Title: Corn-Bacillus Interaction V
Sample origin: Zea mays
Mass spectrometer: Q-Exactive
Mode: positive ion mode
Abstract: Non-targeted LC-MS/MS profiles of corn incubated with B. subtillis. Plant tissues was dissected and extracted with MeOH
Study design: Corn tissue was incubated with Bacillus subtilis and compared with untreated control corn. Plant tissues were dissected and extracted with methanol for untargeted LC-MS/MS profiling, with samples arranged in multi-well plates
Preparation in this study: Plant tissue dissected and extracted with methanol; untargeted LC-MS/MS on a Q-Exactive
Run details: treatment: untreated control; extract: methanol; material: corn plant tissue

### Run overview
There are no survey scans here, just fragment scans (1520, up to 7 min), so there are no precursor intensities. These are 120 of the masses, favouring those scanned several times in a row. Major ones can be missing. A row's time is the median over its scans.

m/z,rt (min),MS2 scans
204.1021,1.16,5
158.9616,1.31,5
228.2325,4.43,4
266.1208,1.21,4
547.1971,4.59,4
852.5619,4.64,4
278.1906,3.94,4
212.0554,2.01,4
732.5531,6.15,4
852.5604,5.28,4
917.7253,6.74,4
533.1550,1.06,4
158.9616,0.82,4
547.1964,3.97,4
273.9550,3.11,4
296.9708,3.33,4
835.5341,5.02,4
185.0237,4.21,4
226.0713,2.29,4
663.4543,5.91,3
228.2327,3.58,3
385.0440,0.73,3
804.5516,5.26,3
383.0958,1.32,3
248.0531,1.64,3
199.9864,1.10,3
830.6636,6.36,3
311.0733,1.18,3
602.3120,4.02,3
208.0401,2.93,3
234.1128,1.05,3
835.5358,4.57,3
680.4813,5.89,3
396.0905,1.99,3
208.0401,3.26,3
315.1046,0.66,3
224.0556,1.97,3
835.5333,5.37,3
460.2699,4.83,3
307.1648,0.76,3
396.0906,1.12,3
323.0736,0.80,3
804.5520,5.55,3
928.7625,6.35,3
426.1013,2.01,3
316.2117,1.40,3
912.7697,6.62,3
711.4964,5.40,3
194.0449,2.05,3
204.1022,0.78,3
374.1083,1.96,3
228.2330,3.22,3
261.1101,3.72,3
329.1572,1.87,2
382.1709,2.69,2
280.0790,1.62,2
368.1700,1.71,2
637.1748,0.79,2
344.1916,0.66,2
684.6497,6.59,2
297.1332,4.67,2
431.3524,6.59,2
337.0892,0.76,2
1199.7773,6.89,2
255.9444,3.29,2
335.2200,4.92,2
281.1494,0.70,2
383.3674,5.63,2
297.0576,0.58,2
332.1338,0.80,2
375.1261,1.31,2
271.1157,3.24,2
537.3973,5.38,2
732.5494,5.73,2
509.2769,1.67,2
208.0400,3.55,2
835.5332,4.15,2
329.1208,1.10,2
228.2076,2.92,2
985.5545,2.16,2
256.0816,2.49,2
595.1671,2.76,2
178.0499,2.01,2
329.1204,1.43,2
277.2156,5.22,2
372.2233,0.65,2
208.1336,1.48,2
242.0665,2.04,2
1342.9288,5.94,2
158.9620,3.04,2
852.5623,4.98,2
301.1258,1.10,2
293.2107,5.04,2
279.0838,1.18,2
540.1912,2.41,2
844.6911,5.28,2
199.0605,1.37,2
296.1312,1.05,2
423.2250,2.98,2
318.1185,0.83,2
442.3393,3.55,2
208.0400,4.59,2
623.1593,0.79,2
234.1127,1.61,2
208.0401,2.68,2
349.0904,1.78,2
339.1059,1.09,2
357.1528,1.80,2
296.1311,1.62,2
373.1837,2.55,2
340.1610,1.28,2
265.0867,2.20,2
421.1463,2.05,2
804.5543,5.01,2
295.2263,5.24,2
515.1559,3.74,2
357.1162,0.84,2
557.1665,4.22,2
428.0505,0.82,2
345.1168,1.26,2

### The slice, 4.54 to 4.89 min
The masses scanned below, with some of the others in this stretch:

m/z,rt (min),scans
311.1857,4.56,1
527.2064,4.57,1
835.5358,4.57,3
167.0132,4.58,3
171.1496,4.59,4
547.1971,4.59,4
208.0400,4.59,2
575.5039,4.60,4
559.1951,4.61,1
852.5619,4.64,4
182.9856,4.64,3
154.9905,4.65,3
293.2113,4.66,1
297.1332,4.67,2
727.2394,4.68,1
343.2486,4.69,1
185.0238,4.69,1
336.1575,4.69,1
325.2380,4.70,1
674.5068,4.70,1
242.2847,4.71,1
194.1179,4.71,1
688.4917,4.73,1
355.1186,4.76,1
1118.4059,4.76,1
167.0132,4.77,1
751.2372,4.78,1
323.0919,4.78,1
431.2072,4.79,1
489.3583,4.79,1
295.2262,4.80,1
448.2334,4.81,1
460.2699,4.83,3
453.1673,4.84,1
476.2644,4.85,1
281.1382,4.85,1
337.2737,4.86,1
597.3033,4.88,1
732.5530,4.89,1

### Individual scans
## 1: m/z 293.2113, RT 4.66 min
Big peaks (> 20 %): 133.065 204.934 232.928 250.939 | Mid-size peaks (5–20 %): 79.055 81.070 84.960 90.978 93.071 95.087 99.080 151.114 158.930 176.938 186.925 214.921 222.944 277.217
The ion is C18H29O3+. A better scan would help confirm this. Much of the strong signal is not assigned to this ion.

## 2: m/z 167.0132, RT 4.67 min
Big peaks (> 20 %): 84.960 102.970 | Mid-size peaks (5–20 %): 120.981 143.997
Likely inorganic or metal-containing ion. (p = 0.80)

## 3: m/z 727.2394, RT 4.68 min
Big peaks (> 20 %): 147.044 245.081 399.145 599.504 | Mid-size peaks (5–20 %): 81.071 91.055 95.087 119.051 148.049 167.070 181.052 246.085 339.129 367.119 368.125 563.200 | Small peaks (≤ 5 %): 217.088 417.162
Likely formula C40H38O13 ([M+H]+, ion C40H39O13+). (p = 0.73).
Ranked candidates for C40H38O13 [M+H]+: COc1cc(C2OC(c3cc(OC)c(O)c(OC)c3)C(COC(=O)C=Cc3ccc(O)cc3)C2COC(=O)C=Cc2ccc(O)cc2)cc(C=O)c1O: 0.10; not listed: 0.90

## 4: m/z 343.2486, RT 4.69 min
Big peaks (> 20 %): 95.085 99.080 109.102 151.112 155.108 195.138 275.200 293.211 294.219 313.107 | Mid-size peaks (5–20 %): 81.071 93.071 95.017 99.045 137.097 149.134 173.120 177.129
A weak lead: FA 18:2;O3 methyl ester, C19H34O5, [M+H]+. (p = 0.50)

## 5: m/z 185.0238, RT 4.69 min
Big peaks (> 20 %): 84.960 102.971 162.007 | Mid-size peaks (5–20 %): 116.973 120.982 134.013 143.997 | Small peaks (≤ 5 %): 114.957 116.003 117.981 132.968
Probably not a sample metabolite as such: calcium adduct ion, CaC5H9N2O3+. (p = 0.93)

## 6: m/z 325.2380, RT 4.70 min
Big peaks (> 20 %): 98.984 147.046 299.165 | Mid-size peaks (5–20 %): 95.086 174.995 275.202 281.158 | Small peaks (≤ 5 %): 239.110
The ion is C19H33O4+. A better scan would help confirm this. Much of the strong signal is not assigned to this ion.

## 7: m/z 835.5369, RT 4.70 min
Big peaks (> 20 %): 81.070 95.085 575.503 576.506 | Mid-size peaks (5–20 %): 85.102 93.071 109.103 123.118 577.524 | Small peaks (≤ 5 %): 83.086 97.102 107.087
Best ion formula, uncertain: C43H80O13P+. (p = 0.61)

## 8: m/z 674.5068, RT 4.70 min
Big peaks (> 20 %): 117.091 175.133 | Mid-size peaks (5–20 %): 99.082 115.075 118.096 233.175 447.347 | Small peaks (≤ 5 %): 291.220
[M+NH4]+ of C33H68O12, probably PPG (11), CC(O)COC(C)COC(C)COC(C)COC(C)COC(C)COC(C)COC(C)COC(C)COC(C)COC(C)CO. (p = 0.70). Class: Organooxygen compounds.
Ranked candidates for C33H68O12 [M+NH4]+: PPG (11), CC(O)COC(C)COC(C)COC(C)COC(C)COC(C)COC(C)COC(C)COC(C)COC(C)COC(C)CO: 0.70; not listed: 0.30

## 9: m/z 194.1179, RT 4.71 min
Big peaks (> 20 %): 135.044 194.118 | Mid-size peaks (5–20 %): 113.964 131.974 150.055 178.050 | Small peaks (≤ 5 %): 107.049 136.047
Precursor loses C3H9N to 135.044. Likely formula C11H15NO2 ([M+H]+, ion C11H16NO2+). (p = 0.74)

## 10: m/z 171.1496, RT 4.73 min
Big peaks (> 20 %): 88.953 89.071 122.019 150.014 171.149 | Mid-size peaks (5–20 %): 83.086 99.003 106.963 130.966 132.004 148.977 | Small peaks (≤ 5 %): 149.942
Best ion formula, uncertain: C9H19N2O+. A better scan would help confirm this.

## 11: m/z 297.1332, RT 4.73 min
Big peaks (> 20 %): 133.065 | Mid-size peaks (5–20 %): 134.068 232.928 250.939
Likely formula C15H20O6 ([M+H]+, ion C15H21O6+). (p = 0.87)

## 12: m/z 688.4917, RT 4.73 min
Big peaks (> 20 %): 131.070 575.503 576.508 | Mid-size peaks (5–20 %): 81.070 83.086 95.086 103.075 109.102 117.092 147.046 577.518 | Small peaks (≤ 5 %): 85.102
By mass alone: 131.070 C6H11O3+, 109.102 C8H13+, 103.075 C5H11O2+, 95.086 C7H11+, 81.070 C6H9+. No confident formula. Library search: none.

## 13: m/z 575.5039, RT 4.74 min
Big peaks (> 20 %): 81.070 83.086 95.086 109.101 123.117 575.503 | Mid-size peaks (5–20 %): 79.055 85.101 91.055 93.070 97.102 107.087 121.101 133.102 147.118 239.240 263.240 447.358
Best ion formula, uncertain: C37H67O4+. The call may need more than this one scan. (p = 0.74)

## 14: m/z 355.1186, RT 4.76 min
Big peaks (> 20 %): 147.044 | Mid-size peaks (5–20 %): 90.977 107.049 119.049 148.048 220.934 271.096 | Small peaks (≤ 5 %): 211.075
Likely formula C20H18O6 ([M+H]+, ion C20H19O6+). (p = 0.86) Class: Cinnamic acids and derivatives.

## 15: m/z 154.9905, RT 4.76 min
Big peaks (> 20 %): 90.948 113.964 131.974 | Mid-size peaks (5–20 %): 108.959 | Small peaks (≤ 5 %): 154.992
Likely inorganic or metal-containing ion. (p = 0.80)

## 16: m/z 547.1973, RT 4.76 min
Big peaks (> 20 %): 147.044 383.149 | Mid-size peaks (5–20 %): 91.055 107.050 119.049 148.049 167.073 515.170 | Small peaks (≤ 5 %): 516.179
Precursor loses CH4O to 515.170. Best ion formula, uncertain: C31H31O9+. A better scan would help confirm this. (p = 0.76)

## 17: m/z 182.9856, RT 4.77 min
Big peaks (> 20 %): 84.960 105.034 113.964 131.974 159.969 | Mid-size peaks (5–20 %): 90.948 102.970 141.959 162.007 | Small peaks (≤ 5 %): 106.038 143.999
Likely inorganic or metal-containing ion. (p = 0.80)

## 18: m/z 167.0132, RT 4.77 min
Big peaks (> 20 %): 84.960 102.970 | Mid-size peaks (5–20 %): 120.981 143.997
Likely inorganic or metal-containing ion. (p = 0.80)

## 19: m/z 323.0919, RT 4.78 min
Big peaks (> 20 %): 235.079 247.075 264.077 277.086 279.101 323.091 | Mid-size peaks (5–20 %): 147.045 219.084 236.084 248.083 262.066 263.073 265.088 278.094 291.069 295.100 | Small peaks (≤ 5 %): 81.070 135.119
Precursor loses CO2 to 279.101, CH2O2 to 277.086. Likely formula C19H14O5 ([M+H]+, ion C19H15O5+). A better scan would help confirm this. (p = 0.89)

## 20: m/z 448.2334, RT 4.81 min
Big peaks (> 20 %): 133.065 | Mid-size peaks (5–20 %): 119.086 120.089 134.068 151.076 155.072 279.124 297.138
Likely formula C24H30O7 ([M+NH4]+, ion C24H34NO7+). (p = 0.77)

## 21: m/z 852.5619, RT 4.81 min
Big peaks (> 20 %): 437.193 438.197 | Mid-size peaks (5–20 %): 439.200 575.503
Likely formula C43H79O13P ([M+NH4]+, ion C43H83NO13P+). (p = 0.86) Class: Glycerophospholipids.

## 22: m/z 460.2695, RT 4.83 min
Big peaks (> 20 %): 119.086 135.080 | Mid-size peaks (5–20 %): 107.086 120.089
Likely formula C26H34O6 ([M+NH4]+, ion C26H38NO6+). A better scan would help confirm this. (p = 0.73)

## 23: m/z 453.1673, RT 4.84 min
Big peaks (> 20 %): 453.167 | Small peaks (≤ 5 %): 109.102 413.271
Best ion formula, uncertain: C24H30KO6+. A better scan would help confirm this. (p = 0.72)

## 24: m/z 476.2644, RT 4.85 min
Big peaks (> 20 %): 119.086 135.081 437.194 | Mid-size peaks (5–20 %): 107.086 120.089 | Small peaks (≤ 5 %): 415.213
By mass alone: 135.081 C9H11O+, 119.086 C9H11+, 107.086 C8H11+. No confident formula. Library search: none.

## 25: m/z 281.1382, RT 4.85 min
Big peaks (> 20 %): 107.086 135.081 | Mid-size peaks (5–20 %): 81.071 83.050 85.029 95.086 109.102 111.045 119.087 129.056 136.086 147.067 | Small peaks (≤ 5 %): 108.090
Precursor loses C6H10O4 to 135.081. The ion is C15H21O5+. A better scan would help confirm this. (p = 0.97).
Ranked candidates for C15H22O6 [M+H-H2O]+: Cc1ccc(C2OC(CO)C(O)C(C(O)CO)O2)cc1C: 0.09; Cc1ccc(C2OCC(O)C(C(O)C(O)CO)O2)cc1C: 0.05; not listed: 0.86

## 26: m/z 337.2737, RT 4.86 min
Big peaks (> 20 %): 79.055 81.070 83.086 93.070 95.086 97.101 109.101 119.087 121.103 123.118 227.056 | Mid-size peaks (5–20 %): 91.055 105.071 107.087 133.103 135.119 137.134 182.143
By mass alone: 109.101 C8H13+, 97.101 C7H13+, 95.086 C7H11+, 83.086 C6H11+, 81.070 C6H9+. Formula candidates: C21H37O3+ 0.48. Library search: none.

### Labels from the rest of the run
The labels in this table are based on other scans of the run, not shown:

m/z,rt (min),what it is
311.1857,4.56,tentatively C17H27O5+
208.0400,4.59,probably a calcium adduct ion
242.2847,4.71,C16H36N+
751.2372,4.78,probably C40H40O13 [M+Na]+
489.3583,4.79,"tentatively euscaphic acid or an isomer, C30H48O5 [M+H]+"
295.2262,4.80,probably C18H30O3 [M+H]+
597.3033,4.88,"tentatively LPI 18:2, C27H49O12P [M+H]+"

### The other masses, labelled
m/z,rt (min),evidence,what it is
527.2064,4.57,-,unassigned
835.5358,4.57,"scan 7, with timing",probably [M+H]+ of the molecule that gives 852.5619 (C43H79O13P)
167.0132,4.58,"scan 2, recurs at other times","probably an inorganic or metal-containing ion (perhaps background, or a peak's tail)"
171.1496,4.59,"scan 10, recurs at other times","tentatively C9H19N2O+ (perhaps background, or a peak's tail)"
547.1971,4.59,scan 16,tentatively C31H31O9+
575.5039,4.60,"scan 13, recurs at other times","tentatively C37H67O4+ (perhaps background, or a peak's tail)"
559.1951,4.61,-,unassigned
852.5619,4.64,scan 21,probably C43H79O13P [M+NH4]+
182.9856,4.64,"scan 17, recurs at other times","probably an inorganic or metal-containing ion (perhaps background, or a peak's tail)"
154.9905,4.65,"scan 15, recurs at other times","probably an inorganic or metal-containing ion (perhaps background, or a peak's tail)"
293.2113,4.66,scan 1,probably C18H29O3+ (the spectrum may be mixed)
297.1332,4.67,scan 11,probably C15H20O6 [M+H]+
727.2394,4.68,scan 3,probably C40H38O13 [M+H]+
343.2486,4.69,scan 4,"tentatively FA 18:2;O3 methyl ester, C19H34O5 [M+H]+"
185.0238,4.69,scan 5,probably a calcium adduct ion
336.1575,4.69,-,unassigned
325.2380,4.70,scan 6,probably C19H33O4+ (the spectrum may be mixed)
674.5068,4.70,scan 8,"likely PPG (11), C33H68O12 [M+NH4]+, usually a lab contaminant"
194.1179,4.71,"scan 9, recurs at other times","probably C11H15NO2 [M+H]+ (perhaps background, or a peak's tail)"
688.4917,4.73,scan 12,unassigned
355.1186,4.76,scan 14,probably C20H18O6 [M+H]+
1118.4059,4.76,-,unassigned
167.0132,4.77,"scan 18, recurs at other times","probably an inorganic or metal-containing ion (perhaps background, or a peak's tail)"
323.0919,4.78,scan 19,probably C19H14O5 [M+H]+
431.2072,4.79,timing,probably [M+H]+ of the molecule that gives 448.2334 (C24H30O7)
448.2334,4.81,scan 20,probably C24H30O7 [M+NH4]+
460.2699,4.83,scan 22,probably C26H34O6 [M+NH4]+
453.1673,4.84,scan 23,tentatively C24H30KO6+
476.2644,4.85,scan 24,unassigned
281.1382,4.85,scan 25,probably C15H21O5+
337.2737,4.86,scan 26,unassigned
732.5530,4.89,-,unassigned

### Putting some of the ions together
- At 4.64 min, 2 masses probably come from one molecule, C43H79O13P: 852.5619 [M+NH4]+ and 835.5358 [M+H]+.
- At 4.81 min, 2 masses probably come from one molecule, C24H30O7: 448.2334 [M+NH4]+ and 431.2072 [M+H]+.